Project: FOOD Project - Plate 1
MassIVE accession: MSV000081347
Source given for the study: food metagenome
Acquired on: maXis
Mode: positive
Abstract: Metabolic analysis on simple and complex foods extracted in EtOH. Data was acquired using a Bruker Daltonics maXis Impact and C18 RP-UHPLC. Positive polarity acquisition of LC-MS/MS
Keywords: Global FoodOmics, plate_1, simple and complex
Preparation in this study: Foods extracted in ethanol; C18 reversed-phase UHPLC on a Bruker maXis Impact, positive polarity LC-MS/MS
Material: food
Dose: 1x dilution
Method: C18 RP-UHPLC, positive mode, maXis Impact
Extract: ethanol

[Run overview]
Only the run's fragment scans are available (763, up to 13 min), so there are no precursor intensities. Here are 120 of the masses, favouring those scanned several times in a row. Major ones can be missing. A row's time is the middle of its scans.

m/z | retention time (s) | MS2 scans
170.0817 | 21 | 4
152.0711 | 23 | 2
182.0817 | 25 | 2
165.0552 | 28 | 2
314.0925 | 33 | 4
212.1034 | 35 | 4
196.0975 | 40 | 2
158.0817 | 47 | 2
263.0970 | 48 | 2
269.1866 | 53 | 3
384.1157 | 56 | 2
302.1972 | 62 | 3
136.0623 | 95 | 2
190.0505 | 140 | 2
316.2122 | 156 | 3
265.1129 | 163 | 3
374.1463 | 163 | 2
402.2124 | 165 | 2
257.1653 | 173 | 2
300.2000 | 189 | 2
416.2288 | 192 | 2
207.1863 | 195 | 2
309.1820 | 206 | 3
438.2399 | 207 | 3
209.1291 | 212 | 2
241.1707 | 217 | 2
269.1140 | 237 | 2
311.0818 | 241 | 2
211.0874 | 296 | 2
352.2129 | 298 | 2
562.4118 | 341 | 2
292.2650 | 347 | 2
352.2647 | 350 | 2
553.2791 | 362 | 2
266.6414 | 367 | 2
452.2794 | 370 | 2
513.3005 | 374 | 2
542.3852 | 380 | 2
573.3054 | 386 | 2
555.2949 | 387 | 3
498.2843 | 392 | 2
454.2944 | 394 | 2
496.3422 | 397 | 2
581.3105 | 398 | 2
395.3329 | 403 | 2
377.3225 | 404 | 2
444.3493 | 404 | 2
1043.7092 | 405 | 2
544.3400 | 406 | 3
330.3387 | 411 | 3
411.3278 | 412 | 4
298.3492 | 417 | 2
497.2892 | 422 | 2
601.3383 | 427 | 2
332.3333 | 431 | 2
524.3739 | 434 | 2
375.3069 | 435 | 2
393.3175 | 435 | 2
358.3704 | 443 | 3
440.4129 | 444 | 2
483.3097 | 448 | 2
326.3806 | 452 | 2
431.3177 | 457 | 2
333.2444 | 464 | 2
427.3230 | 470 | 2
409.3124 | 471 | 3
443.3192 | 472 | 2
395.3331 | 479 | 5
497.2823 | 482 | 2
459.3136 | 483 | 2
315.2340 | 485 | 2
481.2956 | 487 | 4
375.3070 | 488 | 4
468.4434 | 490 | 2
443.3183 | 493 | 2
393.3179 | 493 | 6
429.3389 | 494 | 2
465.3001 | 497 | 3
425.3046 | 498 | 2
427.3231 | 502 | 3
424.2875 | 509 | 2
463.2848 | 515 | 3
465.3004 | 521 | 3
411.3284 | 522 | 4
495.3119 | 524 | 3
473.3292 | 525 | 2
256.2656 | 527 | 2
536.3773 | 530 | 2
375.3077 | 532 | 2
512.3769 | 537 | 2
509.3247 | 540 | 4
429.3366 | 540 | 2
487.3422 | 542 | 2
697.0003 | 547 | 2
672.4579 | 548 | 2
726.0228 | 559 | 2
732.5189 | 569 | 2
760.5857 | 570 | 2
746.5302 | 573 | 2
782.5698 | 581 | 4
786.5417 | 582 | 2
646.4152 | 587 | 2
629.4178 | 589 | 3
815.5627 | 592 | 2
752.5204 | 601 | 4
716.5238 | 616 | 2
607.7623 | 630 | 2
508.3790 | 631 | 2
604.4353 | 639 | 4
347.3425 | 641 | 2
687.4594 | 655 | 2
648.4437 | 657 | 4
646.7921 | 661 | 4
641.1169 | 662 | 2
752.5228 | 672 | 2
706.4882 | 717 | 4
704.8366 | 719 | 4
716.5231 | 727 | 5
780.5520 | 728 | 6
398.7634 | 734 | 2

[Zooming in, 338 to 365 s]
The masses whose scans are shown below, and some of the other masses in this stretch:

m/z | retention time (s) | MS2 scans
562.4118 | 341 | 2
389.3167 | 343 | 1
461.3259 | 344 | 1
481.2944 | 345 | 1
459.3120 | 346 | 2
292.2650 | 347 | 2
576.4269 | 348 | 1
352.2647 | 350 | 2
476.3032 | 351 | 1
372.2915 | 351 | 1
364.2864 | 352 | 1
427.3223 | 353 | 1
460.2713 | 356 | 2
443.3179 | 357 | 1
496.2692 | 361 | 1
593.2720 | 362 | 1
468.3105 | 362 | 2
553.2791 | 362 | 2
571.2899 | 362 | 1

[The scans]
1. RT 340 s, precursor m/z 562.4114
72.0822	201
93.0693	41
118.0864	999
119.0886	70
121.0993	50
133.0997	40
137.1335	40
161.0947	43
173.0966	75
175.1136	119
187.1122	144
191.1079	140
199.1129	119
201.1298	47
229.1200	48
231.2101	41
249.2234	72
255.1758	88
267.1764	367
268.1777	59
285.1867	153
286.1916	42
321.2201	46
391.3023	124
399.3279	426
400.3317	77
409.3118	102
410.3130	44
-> Best ion formula, uncertain: C33H56NO6+.
Fragment ions: 93.0693: C7H9+; 118.0864: C5H12NO2+; 137.1335: C10H17+; 173.0966: C12H13O+; 187.1122: C13H15O+; 191.1079: C12H15O2+; 199.1129: C14H15O+; 255.1758: C18H23O+; 267.1764: C19H23O+; 285.1867: C19H25O2+; 399.3279: C27H43O2+

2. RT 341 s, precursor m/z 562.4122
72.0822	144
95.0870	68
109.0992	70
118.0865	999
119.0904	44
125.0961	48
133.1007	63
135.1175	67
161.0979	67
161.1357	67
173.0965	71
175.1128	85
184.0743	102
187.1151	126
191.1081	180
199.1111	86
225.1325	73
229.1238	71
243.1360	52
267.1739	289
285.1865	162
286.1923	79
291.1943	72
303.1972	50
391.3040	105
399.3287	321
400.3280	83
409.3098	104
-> Best ion formula, uncertain: C33H56NO6+.
Fragment ions: 118.0865: C5H12NO2+; 125.0961: C8H13O+; 133.1007: C10H13+; 135.1175: C10H15+; 173.0965: C12H13O+; 175.1128: C12H15O+; 191.1081: C12H15O2+; 229.1238: C15H17O2+; 267.1739: C19H23O+; 285.1865: C19H25O2+; 303.1972: C19H27O3+; 399.3287: C27H43O2+

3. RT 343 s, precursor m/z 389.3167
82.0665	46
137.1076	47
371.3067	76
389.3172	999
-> Composition C24H41N2O2+; not identified further.
Fragment ions: 137.1076: C8H13N2+; 371.3067: C24H39N2O+ (loss of H2O); 389.3172: precursor
Ranked candidates for C24H37NO2 [M+NH4]+: Buxtamine, C=C1C(NC)CCC23CC24CCC2(C)C(C(C)=O)C(O)CC2(C)C4CCC13 (0.24); none of these (0.76)

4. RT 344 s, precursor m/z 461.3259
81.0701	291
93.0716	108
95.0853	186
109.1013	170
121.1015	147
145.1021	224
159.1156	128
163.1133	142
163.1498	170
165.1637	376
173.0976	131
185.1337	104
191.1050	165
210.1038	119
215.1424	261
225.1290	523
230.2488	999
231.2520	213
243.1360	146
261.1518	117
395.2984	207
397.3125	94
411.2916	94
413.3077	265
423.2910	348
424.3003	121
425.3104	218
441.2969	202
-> By mass alone: 165.1637 C12H21+, 145.1021 C11H13+, 121.1015 C9H13+, 109.1013 C8H13+, 95.0853 C7H11+, 81.0701 C6H9+. No formula scored well. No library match.

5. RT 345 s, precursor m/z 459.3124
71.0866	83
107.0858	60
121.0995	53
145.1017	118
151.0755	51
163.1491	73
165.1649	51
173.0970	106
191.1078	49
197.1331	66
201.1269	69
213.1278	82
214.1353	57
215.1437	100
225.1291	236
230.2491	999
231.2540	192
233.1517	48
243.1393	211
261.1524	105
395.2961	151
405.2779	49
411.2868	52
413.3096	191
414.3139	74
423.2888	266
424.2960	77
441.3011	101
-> Composition C28H43O5+; not identified further.

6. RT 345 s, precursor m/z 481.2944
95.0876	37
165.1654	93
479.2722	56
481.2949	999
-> Best ion formula, uncertain: C28H42NaO5+. Another ion of the same compound would help confirm this.

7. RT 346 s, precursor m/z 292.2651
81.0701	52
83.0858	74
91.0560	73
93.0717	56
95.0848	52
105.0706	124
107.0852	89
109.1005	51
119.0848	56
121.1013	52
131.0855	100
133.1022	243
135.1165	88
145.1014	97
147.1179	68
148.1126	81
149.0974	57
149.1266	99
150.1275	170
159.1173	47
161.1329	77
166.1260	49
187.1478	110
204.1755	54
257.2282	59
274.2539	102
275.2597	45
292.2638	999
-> C19H34NO+; most likely C19H33NO as [M+H]+. No structure assigned.
Fragment ions: 81.0701: C6H9+; 83.0858: C6H11+; 105.0706: C8H9+; 107.0852: C8H11+; 121.1013: C9H13+; 131.0855: C10H11+; 133.1022: C10H13+; 135.1165: C10H15+; 145.1014: C11H13+; 147.1179: C11H15+; 148.1126: C10H14N+; 149.0974: C10H13O+; 150.1275: C10H16N+; 159.1173: C12H15+; 161.1329: C12H17+; 204.1755: C14H22N+ (loss of C5H12O); 257.2282: C19H29+ (loss of H2O + NH3); 274.2539: C19H32N+ (loss of H2O); 292.2638: precursor

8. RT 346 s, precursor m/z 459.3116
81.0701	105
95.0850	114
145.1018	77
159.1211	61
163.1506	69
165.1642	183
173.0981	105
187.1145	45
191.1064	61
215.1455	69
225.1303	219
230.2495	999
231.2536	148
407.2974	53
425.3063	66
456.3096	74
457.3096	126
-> Best ion formula, uncertain: C28H43O5+. A better scan would help confirm this. Some main peaks are unassigned, so the spectrum may be mixed.

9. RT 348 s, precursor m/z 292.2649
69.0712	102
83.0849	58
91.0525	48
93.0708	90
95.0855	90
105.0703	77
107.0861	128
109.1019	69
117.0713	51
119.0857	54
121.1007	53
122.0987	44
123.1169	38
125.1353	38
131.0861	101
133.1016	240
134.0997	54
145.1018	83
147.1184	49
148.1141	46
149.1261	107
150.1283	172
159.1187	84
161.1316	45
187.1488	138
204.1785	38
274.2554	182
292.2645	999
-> C19H34NO+; most likely C19H33NO as [M+H]+. No structure assigned.
Fragment ions: 83.0849: C6H11+; 93.0708: C7H9+; 95.0855: C7H11+; 105.0703: C8H9+; 107.0861: C8H11+; 109.1019: C8H13+; 119.0857: C9H11+; 121.1007: C9H13+; 123.1169: C9H15+; 131.0861: C10H11+; 133.1016: C10H13+; 145.1018: C11H13+; 150.1283: C10H16N+; 292.2645: precursor

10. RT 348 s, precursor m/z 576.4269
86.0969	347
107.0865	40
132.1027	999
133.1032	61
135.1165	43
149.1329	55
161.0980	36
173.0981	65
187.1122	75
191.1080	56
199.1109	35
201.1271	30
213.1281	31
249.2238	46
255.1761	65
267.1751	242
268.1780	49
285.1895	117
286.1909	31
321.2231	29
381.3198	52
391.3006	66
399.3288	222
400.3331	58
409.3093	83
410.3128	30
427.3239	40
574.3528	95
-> Best ion formula, uncertain: C34H58NO6+.
Fragment ions: 86.0969: C5H12N+; 132.1027: C6H14NO2+; 135.1165: C10H15+; 149.1329: C11H17+; 187.1122: C13H15O+; 191.1080: C12H15O2+; 255.1761: C18H23O+; 267.1751: C19H23O+; 399.3288: C27H43O2+

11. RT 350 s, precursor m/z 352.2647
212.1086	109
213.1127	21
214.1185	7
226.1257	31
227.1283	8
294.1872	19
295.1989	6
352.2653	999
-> Best ion formula, uncertain: C24H34NO+.
Fragment ions: 212.1086: C14H14NO+; 294.1872: C20H24NO+ (loss of C4H10); 352.2653: precursor
Ranked candidates for C24H33NO [M+H]+: 1-(4-decoxyphenyl)-N-(4-methylphenyl)methanimine, CCCCCCCCCCOc1ccc(C=Nc2ccc(C)cc2)cc1 (0.21); none of these (0.79)

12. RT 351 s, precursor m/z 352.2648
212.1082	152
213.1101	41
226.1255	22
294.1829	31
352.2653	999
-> Best ion formula, uncertain: C24H34NO+.
Fragment ions: 212.1082: C14H14NO+; 352.2653: precursor
Ranked candidates for C24H33NO [M+H]+: 1-(4-decoxyphenyl)-N-(4-methylphenyl)methanimine, CCCCCCCCCCOc1ccc(C=Nc2ccc(C)cc2)cc1 (0.21); none of these (0.79)

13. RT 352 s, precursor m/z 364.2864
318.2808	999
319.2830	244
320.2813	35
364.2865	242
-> Composition C22H38NO3+; not identified further.
Fragment ions: 318.2808: C21H36NO+ (loss of CH2O2); 364.2865: precursor

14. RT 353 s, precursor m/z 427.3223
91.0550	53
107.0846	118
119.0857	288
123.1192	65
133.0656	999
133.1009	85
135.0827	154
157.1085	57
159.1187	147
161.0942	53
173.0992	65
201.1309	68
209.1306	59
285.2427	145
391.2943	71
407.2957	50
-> Best ion formula, uncertain: C28H43O3+.
Fragment ions: 91.0550: C7H7+; 119.0857: C9H11+; 133.0656: C9H9O+; 133.1009: C10H13+; 285.2427: C17H33O3+
Ranked candidates for C28H42O3 [M+H]+: C=C(C)C(C)C=CC(C)C1CCC2C1(C)CCC1C23C=CC2(CC(O)CCC12C)OO3 (0.29); COc1ccc(C)c(CCC2C(=O)CCC3(C)C2CC(=O)C3C(C)CCCC(C)C)c1 (0.04); none of these (0.67)

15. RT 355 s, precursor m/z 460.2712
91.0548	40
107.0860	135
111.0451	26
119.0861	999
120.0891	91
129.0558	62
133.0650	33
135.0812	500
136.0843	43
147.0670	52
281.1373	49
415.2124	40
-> By mass alone: 147.0670 C7H7N4+, 135.0812 C9H11O+, 129.0558 C6H9O3+, 119.0861 C9H11+, 107.0860 C8H11+. No formula scored well. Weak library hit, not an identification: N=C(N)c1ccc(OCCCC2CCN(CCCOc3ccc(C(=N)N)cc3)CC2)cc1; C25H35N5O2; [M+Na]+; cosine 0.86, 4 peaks.

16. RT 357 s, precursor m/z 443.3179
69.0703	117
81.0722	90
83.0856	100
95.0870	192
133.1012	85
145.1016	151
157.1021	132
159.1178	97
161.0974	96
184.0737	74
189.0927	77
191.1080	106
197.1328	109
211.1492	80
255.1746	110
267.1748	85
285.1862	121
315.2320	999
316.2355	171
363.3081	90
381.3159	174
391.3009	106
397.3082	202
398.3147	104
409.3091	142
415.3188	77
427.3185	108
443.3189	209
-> Best ion formula, uncertain: C28H43O4+.
Fragment ions: 69.0703: C5H9+; 83.0856: C6H11+; 133.1012: C10H13+; 145.1016: C11H13+; 157.1021: C12H13+; 159.1178: C12H15+; 161.0974: C11H13O+; 191.1080: C12H15O2+; 197.1328: C15H17+; 211.1492: C16H19+; 255.1746: C18H23O+; 267.1748: C19H23O+; 285.1862: C19H25O2+; 315.2320: C21H31O2+; 381.3159: C27H41O+ (loss of CH2O3); 443.3189: precursor

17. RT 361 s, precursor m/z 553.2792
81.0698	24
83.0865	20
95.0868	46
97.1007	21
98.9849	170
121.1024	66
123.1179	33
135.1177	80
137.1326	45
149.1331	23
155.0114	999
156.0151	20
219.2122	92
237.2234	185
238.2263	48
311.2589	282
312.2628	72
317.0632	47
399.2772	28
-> Tentatively the lipid LPI 16:1 (C25H47O12P, [M+H-H2O]+).
Fragment ions: 95.0868: C7H11+; 98.9849: H4O4P+; 121.1024: C9H13+; 135.1177: C10H15+; 137.1326: C10H17+; 155.0114: C3H8O5P+; 219.2122: C16H27+; 311.2589: C19H35O3+; 317.0632: C9H18O10P+

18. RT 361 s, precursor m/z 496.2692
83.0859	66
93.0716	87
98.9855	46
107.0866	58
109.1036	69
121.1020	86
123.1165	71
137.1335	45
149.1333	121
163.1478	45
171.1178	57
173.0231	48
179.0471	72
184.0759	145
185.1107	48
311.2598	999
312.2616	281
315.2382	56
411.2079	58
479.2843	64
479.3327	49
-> Likely the lipid LPS 16:1 (C22H42NO9P, [M+H]+).
Fragment ions: 83.0859: C6H11+; 98.9855: H4O4P+; 107.0866: C8H11+; 121.1020: C9H13+; 123.1165: C9H15+; 137.1335: C10H17+; 149.1333: C11H17+; 163.1478: C12H19+; 171.1178: C13H15+; 179.0471: C6H12O4P+; 184.0759: C12H10NO+; 311.2598: C19H35O3+

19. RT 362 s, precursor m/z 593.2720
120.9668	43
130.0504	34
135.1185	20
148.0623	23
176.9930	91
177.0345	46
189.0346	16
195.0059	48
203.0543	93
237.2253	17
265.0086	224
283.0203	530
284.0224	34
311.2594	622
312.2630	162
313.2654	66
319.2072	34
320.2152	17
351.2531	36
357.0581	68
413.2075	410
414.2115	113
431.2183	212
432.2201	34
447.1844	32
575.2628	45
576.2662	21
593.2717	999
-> C25H47NaO12P+; most likely C25H47O12P as [M+Na]+. No structure assigned. Likely class: Glycerophospholipids.
Fragment ions: 176.9930: C3H7NaO5P+; 203.0543: C6H12NaO6+; 265.0086: C6H11NaO8P+; 283.0203: C6H13NaO9P+; 311.2594: C19H35O3+; 319.2072: C23H27O+; 413.2075: C19H35NaO6P+; 431.2183: C19H37NaO7P+; 575.2628: C25H45NaO11P+ (loss of H2O); 593.2717: precursor

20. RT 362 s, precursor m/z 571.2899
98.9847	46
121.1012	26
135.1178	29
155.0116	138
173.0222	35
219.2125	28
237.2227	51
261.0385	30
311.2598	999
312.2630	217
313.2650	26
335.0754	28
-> Elutes with scan 17, and the two masses fit one molecule, C25H47O12P, as [M+H-H2O]+ there and [M+H]+ here. Tentatively the lipid LPI 16:1 (C25H47O12P, [M+H]+).
Fragment ions: 98.9847: H4O4P+; 155.0116: C3H8O5P+; 237.2227: C16H29O+; 311.2598: C19H35O3+

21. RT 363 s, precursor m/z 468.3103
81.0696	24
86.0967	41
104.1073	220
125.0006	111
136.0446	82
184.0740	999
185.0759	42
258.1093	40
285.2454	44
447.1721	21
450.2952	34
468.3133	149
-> LPC 14:0, C22H46NO7P, [M+H]+; lysophosphatidylcholine by its class-specific fragments. The spectrum gives chain length, not branching or attachment site.
Fragment ions: 86.0967: C5H12N+; 104.1073: C5H14NO+; 125.0006: C2H6O4P+; 184.0740: C5H15NO4P+; 468.3133: precursor

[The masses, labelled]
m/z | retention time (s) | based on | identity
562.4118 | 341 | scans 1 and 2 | tentatively C33H56NO6+
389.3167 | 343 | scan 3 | C24H41N2O2+
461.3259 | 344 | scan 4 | unknown
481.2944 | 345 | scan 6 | tentatively C28H42NaO5+
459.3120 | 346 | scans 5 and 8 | probably C28H43O5+
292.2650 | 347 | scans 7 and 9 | probably C19H33NO [M+H]+
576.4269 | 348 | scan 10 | tentatively C34H58NO6+
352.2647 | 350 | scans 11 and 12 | tentatively C24H34NO+
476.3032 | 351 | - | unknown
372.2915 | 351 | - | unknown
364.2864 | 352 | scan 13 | C22H38NO3+
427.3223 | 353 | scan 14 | tentatively C28H43O3+
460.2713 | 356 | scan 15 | unknown
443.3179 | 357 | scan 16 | tentatively C28H43O4+
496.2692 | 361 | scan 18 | likely LPS 16:1, C22H42NO9P [M+H]+
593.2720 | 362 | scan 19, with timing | probably [M+Na]+ of the molecule that gives 571.2899 (tentatively LPI 16:1)
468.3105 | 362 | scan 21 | LPC 14:0, C22H46NO7P [M+H]+
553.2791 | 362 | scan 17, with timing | probably [M+H-H2O]+ of the molecule that gives 571.2899 (tentatively LPI 16:1)
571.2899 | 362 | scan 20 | tentatively LPI 16:1, C25H47O12P [M+H]+

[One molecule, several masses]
- At 362 s, 3 masses probably come from one molecule, tentatively LPI 16:1 (C25H47O12P): 571.2899 [M+H]+, 593.2720 [M+Na]+ and 553.2791 [M+H-H2O]+.